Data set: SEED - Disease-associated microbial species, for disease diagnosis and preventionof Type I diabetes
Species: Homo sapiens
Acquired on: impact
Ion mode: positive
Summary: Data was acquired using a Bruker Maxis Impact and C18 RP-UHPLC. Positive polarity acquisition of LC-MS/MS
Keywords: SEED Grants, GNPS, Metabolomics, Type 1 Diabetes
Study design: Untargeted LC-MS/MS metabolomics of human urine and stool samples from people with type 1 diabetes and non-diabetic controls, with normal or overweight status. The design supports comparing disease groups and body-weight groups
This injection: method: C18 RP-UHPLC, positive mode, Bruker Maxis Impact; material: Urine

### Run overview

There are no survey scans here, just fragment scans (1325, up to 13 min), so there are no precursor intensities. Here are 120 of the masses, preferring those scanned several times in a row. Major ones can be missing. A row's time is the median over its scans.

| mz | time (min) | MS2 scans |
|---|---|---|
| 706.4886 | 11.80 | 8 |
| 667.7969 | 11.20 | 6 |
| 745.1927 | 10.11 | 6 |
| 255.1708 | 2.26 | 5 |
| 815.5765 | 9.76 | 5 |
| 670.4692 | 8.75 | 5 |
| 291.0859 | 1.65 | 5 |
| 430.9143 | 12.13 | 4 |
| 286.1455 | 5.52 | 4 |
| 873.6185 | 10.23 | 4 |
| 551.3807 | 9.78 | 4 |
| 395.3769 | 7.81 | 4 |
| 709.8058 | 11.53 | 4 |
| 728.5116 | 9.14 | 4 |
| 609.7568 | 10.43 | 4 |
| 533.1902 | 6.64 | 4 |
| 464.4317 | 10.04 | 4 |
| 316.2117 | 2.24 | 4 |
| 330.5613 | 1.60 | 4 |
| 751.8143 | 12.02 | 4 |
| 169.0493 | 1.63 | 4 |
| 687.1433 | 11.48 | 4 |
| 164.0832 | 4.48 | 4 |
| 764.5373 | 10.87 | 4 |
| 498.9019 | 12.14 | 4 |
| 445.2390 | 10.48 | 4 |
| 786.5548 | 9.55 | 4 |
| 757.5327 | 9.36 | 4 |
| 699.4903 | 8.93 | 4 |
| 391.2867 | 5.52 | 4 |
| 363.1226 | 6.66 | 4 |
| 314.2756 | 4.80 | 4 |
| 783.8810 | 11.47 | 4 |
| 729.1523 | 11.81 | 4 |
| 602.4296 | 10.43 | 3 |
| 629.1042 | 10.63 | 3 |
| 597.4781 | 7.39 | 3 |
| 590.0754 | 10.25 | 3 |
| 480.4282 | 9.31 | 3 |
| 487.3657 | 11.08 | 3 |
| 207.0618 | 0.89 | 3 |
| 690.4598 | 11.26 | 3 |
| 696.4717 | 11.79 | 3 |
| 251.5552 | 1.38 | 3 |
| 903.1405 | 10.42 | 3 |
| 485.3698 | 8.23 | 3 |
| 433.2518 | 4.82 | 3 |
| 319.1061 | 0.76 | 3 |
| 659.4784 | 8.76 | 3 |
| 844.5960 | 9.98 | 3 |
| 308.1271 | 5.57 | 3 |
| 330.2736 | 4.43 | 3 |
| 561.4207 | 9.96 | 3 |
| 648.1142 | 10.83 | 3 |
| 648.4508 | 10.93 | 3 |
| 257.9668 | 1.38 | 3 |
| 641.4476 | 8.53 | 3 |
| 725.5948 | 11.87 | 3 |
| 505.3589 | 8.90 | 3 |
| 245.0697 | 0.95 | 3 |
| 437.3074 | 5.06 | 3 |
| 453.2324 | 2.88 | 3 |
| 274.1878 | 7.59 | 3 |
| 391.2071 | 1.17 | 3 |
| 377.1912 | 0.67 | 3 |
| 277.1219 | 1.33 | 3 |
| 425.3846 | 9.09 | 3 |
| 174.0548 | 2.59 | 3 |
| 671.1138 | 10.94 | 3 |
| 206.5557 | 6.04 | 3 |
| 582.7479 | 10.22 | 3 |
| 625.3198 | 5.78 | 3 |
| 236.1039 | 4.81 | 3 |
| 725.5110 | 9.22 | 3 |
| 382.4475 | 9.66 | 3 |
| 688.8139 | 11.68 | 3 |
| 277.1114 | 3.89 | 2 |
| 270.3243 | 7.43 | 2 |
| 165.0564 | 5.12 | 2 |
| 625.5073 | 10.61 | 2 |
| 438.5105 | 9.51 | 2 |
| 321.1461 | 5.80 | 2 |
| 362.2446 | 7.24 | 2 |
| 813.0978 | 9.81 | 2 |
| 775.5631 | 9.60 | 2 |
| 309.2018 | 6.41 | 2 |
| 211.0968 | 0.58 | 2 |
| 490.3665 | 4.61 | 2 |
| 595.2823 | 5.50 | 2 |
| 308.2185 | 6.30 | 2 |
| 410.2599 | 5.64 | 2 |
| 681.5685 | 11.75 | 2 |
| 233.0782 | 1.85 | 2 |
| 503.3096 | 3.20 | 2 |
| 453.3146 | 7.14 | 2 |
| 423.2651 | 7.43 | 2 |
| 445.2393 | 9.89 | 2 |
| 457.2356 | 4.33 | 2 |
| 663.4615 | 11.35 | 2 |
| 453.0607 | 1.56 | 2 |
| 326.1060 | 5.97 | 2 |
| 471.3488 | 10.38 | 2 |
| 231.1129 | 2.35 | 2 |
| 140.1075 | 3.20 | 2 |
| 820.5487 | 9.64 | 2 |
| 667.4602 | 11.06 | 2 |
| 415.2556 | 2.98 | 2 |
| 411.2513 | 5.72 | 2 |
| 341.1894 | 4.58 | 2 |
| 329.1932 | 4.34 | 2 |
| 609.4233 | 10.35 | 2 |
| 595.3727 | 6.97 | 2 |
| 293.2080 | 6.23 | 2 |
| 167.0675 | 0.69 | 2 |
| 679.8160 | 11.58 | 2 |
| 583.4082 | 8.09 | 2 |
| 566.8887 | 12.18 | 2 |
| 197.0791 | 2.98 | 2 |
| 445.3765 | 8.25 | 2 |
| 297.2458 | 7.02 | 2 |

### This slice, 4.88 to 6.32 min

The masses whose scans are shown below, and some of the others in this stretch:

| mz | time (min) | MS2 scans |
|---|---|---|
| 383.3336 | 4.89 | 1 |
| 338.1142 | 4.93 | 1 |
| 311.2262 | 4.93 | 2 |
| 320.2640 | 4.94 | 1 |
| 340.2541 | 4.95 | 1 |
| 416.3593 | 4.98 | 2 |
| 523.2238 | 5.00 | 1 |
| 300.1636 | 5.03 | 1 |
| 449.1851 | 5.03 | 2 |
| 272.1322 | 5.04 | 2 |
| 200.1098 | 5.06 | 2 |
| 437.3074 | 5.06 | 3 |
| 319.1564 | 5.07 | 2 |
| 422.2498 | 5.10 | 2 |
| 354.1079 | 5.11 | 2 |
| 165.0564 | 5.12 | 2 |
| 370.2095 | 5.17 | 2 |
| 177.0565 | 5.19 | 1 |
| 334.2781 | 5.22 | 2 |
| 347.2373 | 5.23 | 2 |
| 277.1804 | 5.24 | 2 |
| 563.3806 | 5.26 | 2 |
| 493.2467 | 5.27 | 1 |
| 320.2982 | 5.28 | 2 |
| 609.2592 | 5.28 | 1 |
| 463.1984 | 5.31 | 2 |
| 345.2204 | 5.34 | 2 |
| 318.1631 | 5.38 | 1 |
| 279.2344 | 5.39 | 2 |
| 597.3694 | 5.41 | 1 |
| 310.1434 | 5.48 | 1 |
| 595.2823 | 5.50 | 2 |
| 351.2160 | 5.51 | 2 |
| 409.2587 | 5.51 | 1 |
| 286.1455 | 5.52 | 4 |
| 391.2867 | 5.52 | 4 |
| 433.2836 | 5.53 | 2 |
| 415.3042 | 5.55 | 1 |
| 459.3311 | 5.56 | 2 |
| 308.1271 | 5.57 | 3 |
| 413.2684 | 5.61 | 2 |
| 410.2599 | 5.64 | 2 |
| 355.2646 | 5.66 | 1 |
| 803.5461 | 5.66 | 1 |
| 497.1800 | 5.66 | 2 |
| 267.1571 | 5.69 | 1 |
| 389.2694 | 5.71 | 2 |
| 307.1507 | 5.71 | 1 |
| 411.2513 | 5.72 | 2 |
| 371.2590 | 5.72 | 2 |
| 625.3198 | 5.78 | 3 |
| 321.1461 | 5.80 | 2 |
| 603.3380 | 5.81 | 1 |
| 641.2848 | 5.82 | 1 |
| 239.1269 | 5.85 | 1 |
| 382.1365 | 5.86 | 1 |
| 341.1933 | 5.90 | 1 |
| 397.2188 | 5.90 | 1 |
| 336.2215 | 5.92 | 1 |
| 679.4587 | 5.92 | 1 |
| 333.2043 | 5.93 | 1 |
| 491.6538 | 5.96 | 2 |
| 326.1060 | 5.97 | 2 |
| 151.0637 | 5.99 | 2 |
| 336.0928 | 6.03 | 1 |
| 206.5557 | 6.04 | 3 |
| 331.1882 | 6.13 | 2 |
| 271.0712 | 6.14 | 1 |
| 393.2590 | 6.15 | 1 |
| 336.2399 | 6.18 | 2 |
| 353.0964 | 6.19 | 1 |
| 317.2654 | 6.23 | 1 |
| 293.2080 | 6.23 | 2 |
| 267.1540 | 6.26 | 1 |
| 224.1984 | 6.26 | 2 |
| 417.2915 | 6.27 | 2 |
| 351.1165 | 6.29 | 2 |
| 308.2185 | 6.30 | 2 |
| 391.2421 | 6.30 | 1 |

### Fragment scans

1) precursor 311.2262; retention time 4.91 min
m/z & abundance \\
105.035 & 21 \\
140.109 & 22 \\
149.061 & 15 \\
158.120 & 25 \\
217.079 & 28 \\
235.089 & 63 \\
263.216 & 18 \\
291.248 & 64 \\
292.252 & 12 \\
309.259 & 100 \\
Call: Composition C18H31O4+; not identified further. A better scan would help confirm this. Some main peaks are unassigned, so the spectrum may be mixed.

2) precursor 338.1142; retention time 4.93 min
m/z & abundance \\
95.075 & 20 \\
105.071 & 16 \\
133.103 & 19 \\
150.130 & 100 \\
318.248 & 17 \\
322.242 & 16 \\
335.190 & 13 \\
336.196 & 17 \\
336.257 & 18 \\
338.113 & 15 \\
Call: By mass alone: 150.130 C10H16N+. No confident formula. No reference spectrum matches.

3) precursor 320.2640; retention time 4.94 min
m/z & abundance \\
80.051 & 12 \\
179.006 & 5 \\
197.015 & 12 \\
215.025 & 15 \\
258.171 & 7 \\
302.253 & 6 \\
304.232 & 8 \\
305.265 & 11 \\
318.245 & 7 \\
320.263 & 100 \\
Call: Mass differences fit H2O to 302.253. By mass alone: 80.051 C5H6N+. No confident formula. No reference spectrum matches.

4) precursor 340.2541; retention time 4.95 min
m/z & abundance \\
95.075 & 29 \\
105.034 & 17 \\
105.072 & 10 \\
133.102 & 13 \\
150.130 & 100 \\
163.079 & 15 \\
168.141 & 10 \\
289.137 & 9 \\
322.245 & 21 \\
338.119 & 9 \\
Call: Mass differences fit H2O to 322.245. By mass alone: 150.130 C10H16N+. No confident formula. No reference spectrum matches.

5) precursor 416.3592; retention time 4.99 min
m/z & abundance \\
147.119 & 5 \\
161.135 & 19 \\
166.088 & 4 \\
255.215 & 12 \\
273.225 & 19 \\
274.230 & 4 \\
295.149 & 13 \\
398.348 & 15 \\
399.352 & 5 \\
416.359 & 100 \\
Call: Mass differences fit H2O to 398.348. No confident formula. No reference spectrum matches.

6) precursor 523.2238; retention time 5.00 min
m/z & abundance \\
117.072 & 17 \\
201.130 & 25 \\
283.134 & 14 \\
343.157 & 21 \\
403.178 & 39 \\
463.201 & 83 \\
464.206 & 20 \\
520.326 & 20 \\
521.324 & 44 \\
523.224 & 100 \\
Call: Mass differences fit C2H4O2 to 463.201, C6H12O6 to 343.157. No confident formula. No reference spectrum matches.

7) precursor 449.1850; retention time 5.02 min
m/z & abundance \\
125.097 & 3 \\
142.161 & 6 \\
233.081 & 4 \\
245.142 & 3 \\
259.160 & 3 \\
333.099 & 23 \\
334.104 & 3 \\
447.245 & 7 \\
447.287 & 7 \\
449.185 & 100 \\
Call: By mass alone: 142.161 C9H20N+. No confident formula. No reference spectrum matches.

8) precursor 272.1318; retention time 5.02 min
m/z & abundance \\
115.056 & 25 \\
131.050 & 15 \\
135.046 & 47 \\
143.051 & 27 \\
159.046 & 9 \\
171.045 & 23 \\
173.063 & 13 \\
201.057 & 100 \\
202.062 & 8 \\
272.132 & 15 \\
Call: Composition C16H18NO3+; not identified further.

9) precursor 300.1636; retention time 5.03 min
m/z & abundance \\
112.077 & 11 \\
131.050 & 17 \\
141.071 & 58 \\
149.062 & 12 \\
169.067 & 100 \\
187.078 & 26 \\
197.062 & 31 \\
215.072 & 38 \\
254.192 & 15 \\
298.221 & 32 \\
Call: Tentative composition C18H22NO3+. A better scan would help confirm this. Estimated probability 0.70.
Possible structures for C18H21NO3 [M+H]+ (probability):
O=C(C=CC=CC=Cc1ccc(O)c(O)c1)N1CCCCC1: 0.41
none of these: 0.59
Assigned peaks:
112.077 C6H10NO+
131.050 C9H7O+
141.071 C11H9+
149.062 C9H9O2+
187.078 C12H11O2+
197.062 C13H9O2+
215.072 C13H11O3+ (loss of C5H11N)

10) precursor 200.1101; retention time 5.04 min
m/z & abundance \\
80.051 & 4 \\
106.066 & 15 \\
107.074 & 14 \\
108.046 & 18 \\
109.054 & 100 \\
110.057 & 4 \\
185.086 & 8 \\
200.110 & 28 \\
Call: Tentatively 3-(4-methylanilino)phenol, Cc1ccc(Nc2cccc(O)c2)cc1 or a related isomer (C13H13NO, [M+H]+). Estimated probability 0.51. Likely class: Benzene and substituted derivatives.
Assigned peaks:
80.051 C5H6N+
106.066 C7H8N+ (loss of C6H6O)
108.046 C6H6NO+ (loss of C7H8)

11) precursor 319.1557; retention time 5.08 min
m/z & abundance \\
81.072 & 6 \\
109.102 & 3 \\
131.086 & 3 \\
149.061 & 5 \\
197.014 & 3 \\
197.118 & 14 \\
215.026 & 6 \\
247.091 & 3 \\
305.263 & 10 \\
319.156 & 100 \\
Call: By mass alone: 81.072 C6H9+. No confident formula. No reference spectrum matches.

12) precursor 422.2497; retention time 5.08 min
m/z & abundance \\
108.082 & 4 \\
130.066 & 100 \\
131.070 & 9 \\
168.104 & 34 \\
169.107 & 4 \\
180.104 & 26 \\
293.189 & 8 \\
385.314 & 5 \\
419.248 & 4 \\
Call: Likely formula C25H31N3O3 ([M+H]+, ion C25H32N3O3+). Estimated probability 0.89.
Assigned peaks:
108.082 C7H10N+
130.066 C9H8N+
180.104 C10H14NO2+

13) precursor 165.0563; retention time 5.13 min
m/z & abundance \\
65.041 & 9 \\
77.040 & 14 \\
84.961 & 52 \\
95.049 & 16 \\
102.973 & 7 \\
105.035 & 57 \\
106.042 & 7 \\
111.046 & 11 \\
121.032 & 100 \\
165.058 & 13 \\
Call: Composition C9H9O3+; not identified further. Some main peaks are unassigned, so the spectrum may be mixed.

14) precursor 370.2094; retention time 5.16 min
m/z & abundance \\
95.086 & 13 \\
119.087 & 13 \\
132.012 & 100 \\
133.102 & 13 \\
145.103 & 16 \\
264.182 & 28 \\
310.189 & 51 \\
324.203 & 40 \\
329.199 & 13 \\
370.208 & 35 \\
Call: Likely formula C19H31NO4S ([M+H]+, ion C19H32NO4S+). Estimated probability 0.81. Likely class: Carboxylic acids and derivatives. A better scan would help confirm this.
Assigned peaks:
95.086 C7H11+
119.087 C9H11+
132.012 C4H6NO2S+
133.102 C10H13+
145.103 C11H13+
324.203 C18H30NO2S+ (loss of CH2O2)
370.208 precursor

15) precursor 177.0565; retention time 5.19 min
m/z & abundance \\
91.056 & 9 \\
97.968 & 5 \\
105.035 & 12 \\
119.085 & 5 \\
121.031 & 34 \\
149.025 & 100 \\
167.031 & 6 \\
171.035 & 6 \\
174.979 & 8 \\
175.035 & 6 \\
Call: [M+H-H2O]+ of C10H10O4; best candidate, uncertain: Monoethyl phthalate, CCOC(=O)c1ccccc1C(=O)O. Estimated probability 0.56. Likely class: Benzene and substituted derivatives. A better scan would help confirm this.
Possible structures for C10H10O4 [M+H-H2O]+ (probability):
Monoethyl phthalate, CCOC(=O)c1ccccc1C(=O)O: 0.56
none of these: 0.44
Assigned peaks:
91.056 C7H7+ (loss of C3H2O3)
105.035 C7H5O+ (loss of C3H4O2)
149.025 C8H5O3+ (loss of C2H4)

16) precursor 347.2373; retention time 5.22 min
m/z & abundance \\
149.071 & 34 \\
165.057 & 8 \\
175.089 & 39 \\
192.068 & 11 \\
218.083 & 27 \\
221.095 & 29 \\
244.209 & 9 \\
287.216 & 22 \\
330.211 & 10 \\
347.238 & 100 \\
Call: Tentative composition C20H31N2O3+. A better scan would help confirm this. Estimated probability 0.87.
Assigned peaks:
149.071 C8H9N2O+
175.089 C10H11N2O+
192.068 C10H10NO3+
218.083 C12H12NO3+
244.209 C17H26N+

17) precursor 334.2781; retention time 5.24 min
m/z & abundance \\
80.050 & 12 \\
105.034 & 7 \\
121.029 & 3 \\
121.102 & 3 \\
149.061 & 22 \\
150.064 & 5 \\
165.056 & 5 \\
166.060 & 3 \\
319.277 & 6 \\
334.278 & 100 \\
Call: Composition C21H36NO2+; not identified further. Estimated probability 1.00.
Possible structures for C21H36NO2 [M]+ (probability):
16-pyridin-1-ium-1-ylhexadecanoic acid, O=C(O)CCCCCCCCCCCCCCC[n+]1ccccc1: 0.24
none of these: 0.76
Assigned peaks:
80.050 C5H6N+
105.034 C7H5O+
121.029 C7H5O2+
121.102 C9H13+
149.061 C9H9O2+
334.278 precursor

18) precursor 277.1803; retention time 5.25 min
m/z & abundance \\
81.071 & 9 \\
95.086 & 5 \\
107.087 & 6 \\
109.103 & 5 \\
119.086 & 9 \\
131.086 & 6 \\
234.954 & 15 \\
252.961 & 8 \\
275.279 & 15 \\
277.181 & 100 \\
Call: Tentative composition C17H25O3+.

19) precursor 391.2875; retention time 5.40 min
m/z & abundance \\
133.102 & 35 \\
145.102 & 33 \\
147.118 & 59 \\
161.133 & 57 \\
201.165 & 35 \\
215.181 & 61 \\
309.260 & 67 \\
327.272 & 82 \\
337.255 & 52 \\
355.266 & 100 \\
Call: [M+H]+, C24H38O4, CC(CCC(=O)O)C1CCC2C3CCC4CC(O)CCC4(C)C3CC(=O)C12C, 12-Ketolithocholic acid [level 2] Isomers are not excluded. (Steroids and steroid derivatives).
Assigned peaks:
133.102 C10H13+
145.102 C11H13+
147.118 C11H15+
161.133 C12H17+
201.165 C15H21+
215.181 C16H23+
309.260 C23H33+
327.272 C23H35O+ (loss of CH2O2 + H2O)
337.255 C24H33O+ (loss of 3 H2O)
355.266 C24H35O2+ (loss of 2 H2O)

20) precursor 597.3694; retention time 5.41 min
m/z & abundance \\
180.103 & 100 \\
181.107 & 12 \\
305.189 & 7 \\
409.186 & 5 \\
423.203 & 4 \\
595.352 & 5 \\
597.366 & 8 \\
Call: [M+H]+ of C33H48N4O6; best candidate, uncertain: Stercobilinogen, CCC1C(=O)NC(Cc2[nH]c(Cc3[nH]c(CC4NC(=O)C(C)C4CC)c(C)c3CCC(=O)O)c(CCC(=O)O)c2C)C1C. Estimated probability 0.70. Likely class: Tetrapyrroles and derivatives.
Possible structures for C33H48N4O6 [M+H]+ (probability):
Stercobilinogen, CCC1C(=O)NC(Cc2[nH]c(Cc3[nH]c(CC4NC(=O)C(C)C4CC)c(C)c3CCC(=O)O)c(CCC(=O)O)c2C)C1C: 0.70
none of these: 0.30
Assigned peaks:
180.103 C10H14NO2+
409.186 C22H25N4O4+
423.203 C23H27N4O4+
597.366 precursor

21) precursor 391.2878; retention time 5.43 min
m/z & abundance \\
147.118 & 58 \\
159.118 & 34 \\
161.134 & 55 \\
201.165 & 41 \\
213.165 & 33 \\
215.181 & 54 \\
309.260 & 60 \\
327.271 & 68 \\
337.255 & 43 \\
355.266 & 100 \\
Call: 12-Ketolithocholic acid, C24H38O4, [M+H]+, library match (level 2). SMILES C1CC2C3CCC4CC(O)CCC4(C)C3CC(=O)C2(C)C1C(C)CCC(=O)O. Belongs to Steroids and steroid derivatives.
Assigned peaks:
147.118 C11H15+
159.118 C12H15+
161.134 C12H17+
201.165 C15H21+
213.165 C16H21+
215.181 C16H23+
309.260 C23H33+
327.271 C23H35O+ (loss of CH2O2 + H2O)
337.255 C24H33O+ (loss of 3 H2O)
355.266 C24H35O2+ (loss of 2 H2O)

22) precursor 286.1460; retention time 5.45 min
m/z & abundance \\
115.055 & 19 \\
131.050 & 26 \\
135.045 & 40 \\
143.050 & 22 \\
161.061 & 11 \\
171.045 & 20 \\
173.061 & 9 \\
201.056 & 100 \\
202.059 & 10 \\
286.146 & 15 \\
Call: Putatively Piperine (C17H19NO3, [M+H]+): N1(C(=O)C=CC=Cc2ccc3c(c2)OCO3)CCCCC1. Belongs to Alkaloids and derivatives.
Assigned peaks:
115.055 C9H7+
131.050 C9H7O+
135.045 C8H7O2+
143.050 C10H7O+
171.045 C11H7O2+
173.061 C11H9O2+ from *C=CC=Cc1ccc2c(c1)OCO2
201.056 C12H9O3+ from *C(=O)C=CC=Cc1ccc2c(c1)OCO2
286.146 precursor

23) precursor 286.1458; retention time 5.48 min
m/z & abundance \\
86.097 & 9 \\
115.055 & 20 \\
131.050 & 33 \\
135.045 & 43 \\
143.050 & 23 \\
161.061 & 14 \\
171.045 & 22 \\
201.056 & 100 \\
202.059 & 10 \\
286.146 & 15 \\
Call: Tentative: Piperine (C17H19NO3, [M+H]+), O=C(C=CC=Cc1ccc2c(c1)OCO2)N1CCCCC1, or a close isomer. Belongs to Alkaloids and derivatives.
Assigned peaks:
86.097 C5H12N+
115.055 C9H7+
131.050 C9H7O+
135.045 C8H7O2+
143.050 C10H7O+
171.045 C11H7O2+
201.056 C12H9O3+ (loss of C5H11N)
286.146 precursor

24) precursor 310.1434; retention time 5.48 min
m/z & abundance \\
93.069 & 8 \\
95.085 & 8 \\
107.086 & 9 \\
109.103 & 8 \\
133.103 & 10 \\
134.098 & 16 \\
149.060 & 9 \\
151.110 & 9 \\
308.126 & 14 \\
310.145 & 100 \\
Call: Likely formula C17H21NO3 ([M+Na]+, ion C17H21NNaO3+). Another ion of the same compound would help confirm this. Estimated probability 0.79.
Assigned peaks:
95.085 C7H11+
107.086 C8H11+
109.103 C8H13+
133.103 C10H13+
134.098 C9H12N+
149.060 C9H9O2+
310.145 precursor

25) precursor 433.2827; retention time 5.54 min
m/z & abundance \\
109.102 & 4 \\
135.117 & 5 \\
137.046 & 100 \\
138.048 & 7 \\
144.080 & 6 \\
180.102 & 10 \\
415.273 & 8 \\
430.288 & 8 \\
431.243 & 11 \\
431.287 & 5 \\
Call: Candidate ion formulas, none certain: C23H37N4O4+, score 0.14. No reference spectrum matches.

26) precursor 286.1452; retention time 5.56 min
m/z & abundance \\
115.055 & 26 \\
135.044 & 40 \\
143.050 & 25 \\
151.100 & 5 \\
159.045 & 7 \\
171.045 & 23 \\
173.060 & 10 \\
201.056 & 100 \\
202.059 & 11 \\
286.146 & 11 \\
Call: Level 2: Piperine | C17H19NO3 | [M+H]+ | O=C(C=CC=Cc1ccc2c(c1)OCO2)N1CCCCC1 Isomers are not excluded. Class: Alkaloids and derivatives.
Assigned peaks:
115.055 C9H7+
135.044 C8H7O2+
143.050 C10H7O+
159.045 C10H7O2+
171.045 C11H7O2+
173.060 C11H9O2+ from *C=CC=Cc1ccc2c(c1)OCO2
201.056 C12H9O3+ from *C(=O)C=CC=Cc1ccc2c(c1)OCO2
286.146 precursor

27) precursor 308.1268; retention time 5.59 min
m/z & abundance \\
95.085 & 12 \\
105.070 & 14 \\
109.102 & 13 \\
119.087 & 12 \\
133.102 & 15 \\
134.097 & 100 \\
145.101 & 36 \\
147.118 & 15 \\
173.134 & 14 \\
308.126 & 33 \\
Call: Elutes with scan 22, and the two masses fit one molecule, C17H19NO3, as [M+H]+ there and [M+Na]+ here. [M+Na]+ of C17H19NO3, probably Piperine, O=C(C=CC=Cc1ccc2c(c1)OCO2)N1CCCCC1. Estimated probability 0.87. Likely class: Benzodioxoles. Another ion of the same compound would help confirm this.
Assigned peaks:
105.070 C8H9+
109.102 C8H13+
119.087 C9H11+
133.102 C10H13+
134.097 C9H12N+
145.101 C11H13+
147.118 C11H15+
173.134 C13H17+
308.126 precursor

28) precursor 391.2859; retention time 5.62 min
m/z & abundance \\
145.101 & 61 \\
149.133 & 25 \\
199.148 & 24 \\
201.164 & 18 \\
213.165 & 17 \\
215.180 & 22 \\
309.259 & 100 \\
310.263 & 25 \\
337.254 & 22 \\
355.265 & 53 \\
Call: Level 2: 12-Ketolithocholic acid | C24H38O4 | [M+H]+ | CC(CCC(=O)O)C1CCC2C3CCC4CC(O)CCC4(C)C3CC(=O)C12C No standard was run, so an isomer is possible. (Lipids and lipid-like molecules / Steroids and steroid derivatives).
Assigned peaks:
145.101 C11H13+
149.133 C11H17+
199.148 C15H19+
201.164 C15H21+
213.165 C16H21+
215.180 C16H23+
309.259 C23H33+
337.254 C24H33O+ (loss of 3 H2O)
355.265 C24H35O2+ (loss of 2 H2O)

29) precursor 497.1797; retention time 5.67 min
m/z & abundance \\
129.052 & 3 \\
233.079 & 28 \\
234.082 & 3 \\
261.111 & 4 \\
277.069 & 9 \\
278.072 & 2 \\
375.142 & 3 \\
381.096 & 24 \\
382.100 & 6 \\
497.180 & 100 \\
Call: Likely formula C25H30O9 ([M+Na]+, ion C25H30NaO9+). Estimated probability 0.89. Likely class: Benzene and substituted derivatives.
Assigned peaks:
129.052 C4H10NaO3+
381.096 C19H18NaO7+
497.180 precursor

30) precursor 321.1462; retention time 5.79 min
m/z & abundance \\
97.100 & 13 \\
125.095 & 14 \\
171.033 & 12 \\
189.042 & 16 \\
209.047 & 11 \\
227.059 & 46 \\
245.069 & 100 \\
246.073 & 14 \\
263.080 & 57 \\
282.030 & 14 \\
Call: By mass alone: 97.100 C7H13+. Candidate ion formulas, none certain: C16H21N2O5+, score 0.22. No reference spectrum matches.

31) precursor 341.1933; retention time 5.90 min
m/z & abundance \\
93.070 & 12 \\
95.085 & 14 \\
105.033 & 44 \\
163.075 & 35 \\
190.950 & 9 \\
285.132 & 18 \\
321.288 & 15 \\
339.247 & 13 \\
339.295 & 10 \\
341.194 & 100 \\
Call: Mass differences fit C4H8 to 285.132. No confident formula. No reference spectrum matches.

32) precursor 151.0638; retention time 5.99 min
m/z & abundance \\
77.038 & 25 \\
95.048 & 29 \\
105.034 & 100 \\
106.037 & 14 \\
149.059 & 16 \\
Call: Likely formula C6H6N4O ([M+H]+, ion C6H7N4O+). A better scan would help confirm this. Estimated probability 0.79.

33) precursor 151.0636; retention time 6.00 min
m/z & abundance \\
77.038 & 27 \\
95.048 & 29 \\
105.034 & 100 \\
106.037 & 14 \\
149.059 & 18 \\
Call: Likely formula C6H6N4O ([M+H]+, ion C6H7N4O+). A better scan would help confirm this. Estimated probability 0.76.

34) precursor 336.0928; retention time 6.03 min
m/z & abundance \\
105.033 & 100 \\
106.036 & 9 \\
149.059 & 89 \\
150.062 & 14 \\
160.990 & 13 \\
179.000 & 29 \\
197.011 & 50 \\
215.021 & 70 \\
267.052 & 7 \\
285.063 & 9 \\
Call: Reads as calcium adduct ion (CaC11H22NO8+). Estimated probability 0.53.

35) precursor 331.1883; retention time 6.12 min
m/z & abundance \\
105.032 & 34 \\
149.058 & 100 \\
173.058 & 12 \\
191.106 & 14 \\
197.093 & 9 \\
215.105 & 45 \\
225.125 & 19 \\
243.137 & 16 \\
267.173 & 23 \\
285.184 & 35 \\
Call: [M+H]+ of C20H26O4. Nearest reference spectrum carnosol, CC(C)c1cc2c(c(O)c1O)C13CCCC(C)(C)C1CC2OC3=O; the fit is partial, so an isomer is as likely. (Prenol lipids).
Assigned peaks:
149.058 C9H9O2+
173.058 C11H9O2+
191.106 C12H15O2+
215.105 C14H15O2+
243.137 C16H19O2+ (loss of C4H8O2)
267.173 C19H23O+ (loss of CH2O2 + H2O)
285.184 C19H25O2+ (loss of CH2O2)

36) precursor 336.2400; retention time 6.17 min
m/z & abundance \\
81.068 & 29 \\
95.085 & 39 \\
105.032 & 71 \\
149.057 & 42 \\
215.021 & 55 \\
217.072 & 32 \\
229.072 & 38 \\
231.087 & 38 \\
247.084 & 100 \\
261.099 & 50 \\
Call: Reads as calcium adduct ion (CaC15H38NO4+). Estimated probability 0.54.

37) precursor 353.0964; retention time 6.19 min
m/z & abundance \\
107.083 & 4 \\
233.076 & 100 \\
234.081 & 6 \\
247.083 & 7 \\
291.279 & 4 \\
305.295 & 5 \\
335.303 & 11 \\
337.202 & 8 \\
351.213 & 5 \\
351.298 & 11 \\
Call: Likely formula C18H18O6 ([M+Na]+, ion C18H18NaO6+). A better scan would help confirm this. Estimated probability 0.82.
Possible structures for C18H18O6 [M+Na]+ (probability):
O=C(OCCOCCOC(=O)c1ccccc1O)c1ccccc1 (in silico): 0.18
none of these: 0.82
Assigned peaks:
233.076 C11H14NaO4+

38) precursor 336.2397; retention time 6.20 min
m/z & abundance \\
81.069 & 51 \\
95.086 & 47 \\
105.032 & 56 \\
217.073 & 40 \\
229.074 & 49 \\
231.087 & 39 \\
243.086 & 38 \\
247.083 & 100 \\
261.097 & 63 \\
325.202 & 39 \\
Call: No confident formula. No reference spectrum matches.

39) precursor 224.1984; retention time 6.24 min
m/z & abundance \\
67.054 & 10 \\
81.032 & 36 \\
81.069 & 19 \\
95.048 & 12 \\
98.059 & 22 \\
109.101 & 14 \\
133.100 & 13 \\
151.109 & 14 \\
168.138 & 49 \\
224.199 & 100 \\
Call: No confident formula. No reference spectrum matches.

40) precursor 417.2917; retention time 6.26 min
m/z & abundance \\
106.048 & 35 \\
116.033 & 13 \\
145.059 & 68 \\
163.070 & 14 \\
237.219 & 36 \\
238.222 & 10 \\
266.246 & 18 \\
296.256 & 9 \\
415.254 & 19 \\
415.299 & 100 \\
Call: Likely formula C21H40N2O6 ([M+H]+, ion C21H41N2O6+).

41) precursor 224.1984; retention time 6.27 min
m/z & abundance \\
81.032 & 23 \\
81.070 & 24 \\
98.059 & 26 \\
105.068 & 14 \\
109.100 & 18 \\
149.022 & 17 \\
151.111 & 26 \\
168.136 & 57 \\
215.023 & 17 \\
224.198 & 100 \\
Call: Mass differences fit C4H8 to 168.136. No confident formula. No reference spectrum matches.

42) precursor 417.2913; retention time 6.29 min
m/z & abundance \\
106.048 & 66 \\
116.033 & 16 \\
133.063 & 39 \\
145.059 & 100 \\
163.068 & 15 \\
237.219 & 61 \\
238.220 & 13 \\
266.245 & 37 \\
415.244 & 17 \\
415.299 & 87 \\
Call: Likely formula C21H40N2O6 ([M+H]+, ion C21H41N2O6+). Estimated probability 0.84.
Possible structures for C21H40N2O6 [M+H]+ (probability):
CCCCCCCCCCCCCC(O)CC(=O)NCC(=O)NC(CO)C(=O)O (in silico): 0.17
CC(C)CCCCCCCCCCC(O)CC(=O)NCC(=O)NC(CO)C(=O)O (in silico): 0.05
none of these: 0.78
Assigned peaks:
106.048 C3H8NO3+
116.033 C4H6NO3+
145.059 C5H9N2O3+
237.219 C16H29O+
266.245 C17H32NO+

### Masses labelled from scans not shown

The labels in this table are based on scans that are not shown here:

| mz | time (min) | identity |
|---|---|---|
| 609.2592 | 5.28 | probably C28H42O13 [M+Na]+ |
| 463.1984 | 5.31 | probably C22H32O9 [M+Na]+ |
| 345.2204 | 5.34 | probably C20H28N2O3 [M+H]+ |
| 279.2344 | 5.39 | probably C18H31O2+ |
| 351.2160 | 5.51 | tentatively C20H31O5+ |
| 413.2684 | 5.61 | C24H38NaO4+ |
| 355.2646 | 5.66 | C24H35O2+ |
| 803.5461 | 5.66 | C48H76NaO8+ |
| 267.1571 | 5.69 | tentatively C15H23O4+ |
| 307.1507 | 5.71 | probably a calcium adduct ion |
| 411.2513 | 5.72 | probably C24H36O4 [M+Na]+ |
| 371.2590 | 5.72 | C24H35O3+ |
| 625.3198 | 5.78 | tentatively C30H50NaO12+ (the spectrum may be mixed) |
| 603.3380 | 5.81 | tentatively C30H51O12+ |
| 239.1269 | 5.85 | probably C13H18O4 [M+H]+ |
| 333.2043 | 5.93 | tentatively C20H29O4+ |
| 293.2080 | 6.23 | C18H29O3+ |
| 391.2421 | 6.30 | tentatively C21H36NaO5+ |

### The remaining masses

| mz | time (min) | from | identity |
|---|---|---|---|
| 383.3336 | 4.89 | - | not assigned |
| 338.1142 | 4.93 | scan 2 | not assigned |
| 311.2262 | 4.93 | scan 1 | probably C18H31O4+ (the spectrum may be mixed) |
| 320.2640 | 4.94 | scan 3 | not assigned |
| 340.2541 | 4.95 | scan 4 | not assigned |
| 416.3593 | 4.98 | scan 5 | not assigned |
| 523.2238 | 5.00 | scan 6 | not assigned |
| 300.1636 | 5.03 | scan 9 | tentatively C18H22NO3+ |
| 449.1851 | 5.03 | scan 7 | not assigned |
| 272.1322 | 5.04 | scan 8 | probably C16H18NO3+ |
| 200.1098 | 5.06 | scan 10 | tentatively 3-(4-methylanilino)phenol or an isomer, C13H13NO [M+H]+ |
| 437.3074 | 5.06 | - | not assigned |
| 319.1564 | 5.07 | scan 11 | not assigned |
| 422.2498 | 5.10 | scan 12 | probably C25H31N3O3 [M+H]+ |
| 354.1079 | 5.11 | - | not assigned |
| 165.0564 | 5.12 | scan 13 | probably C9H9O3+ (the spectrum may be mixed) |
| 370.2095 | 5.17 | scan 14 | probably C19H31NO4S [M+H]+ |
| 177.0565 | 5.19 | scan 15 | tentatively Monoethyl phthalate, C10H10O4 [M+H-H2O]+, usually a lab contaminant |
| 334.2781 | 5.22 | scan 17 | C21H36NO2+ |
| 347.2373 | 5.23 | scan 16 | tentatively C20H31N2O3+ |
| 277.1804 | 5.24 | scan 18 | tentatively C17H25O3+ |
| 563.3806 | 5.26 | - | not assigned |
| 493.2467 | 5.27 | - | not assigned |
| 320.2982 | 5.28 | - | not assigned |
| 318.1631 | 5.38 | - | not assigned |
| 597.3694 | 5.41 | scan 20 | tentatively Stercobilinogen, C33H48N4O6 [M+H]+ |
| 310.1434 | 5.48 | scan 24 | probably C17H21NO3 [M+Na]+ |
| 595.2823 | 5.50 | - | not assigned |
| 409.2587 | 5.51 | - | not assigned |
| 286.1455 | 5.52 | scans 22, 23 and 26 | putatively Piperine, C17H19NO3 [M+H]+ |
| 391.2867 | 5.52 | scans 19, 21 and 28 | putatively 12-Ketolithocholic acid, C24H38O4 [M+H]+ |
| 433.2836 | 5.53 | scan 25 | not assigned |
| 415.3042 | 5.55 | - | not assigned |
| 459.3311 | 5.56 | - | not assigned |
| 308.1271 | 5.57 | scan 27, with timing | probably [M+Na]+ of the molecule that gives 286.1455 (putatively Piperine) |
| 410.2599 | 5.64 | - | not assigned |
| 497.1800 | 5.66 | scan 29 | probably C25H30O9 [M+Na]+ |
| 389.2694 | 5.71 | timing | probably [M+H]+ of the molecule that gives 411.2513 (C24H36O4) |
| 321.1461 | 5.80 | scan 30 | not assigned |
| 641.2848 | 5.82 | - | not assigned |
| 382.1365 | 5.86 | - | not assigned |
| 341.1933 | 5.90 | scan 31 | not assigned |
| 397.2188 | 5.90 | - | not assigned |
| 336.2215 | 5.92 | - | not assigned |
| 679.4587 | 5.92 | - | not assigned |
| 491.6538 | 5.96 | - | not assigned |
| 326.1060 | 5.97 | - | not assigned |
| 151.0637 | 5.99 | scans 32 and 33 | probably C6H6N4O [M+H]+ |
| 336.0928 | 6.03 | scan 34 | probably a calcium adduct ion |
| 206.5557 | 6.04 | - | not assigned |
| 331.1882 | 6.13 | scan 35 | tentatively carnosol or an isomer, C20H26O4 [M+H]+ |
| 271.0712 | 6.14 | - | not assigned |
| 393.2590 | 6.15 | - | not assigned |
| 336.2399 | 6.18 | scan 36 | probably a calcium adduct ion |
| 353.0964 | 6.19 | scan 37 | probably C18H18O6 [M+Na]+ |
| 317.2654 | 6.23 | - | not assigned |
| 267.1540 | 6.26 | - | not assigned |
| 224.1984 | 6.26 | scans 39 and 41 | not assigned |
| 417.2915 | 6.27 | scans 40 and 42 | probably C21H40N2O6 [M+H]+ |
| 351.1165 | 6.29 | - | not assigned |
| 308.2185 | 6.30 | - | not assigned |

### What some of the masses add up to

- At 5.52 min, 2 masses probably come from one molecule, putatively Piperine (C17H19NO3): 286.1455 [M+H]+ and 308.1271 [M+Na]+.
- At 5.72 min, 2 masses probably come from one molecule, C24H36O4: 411.2513 [M+Na]+ and 389.2694 [M+H]+.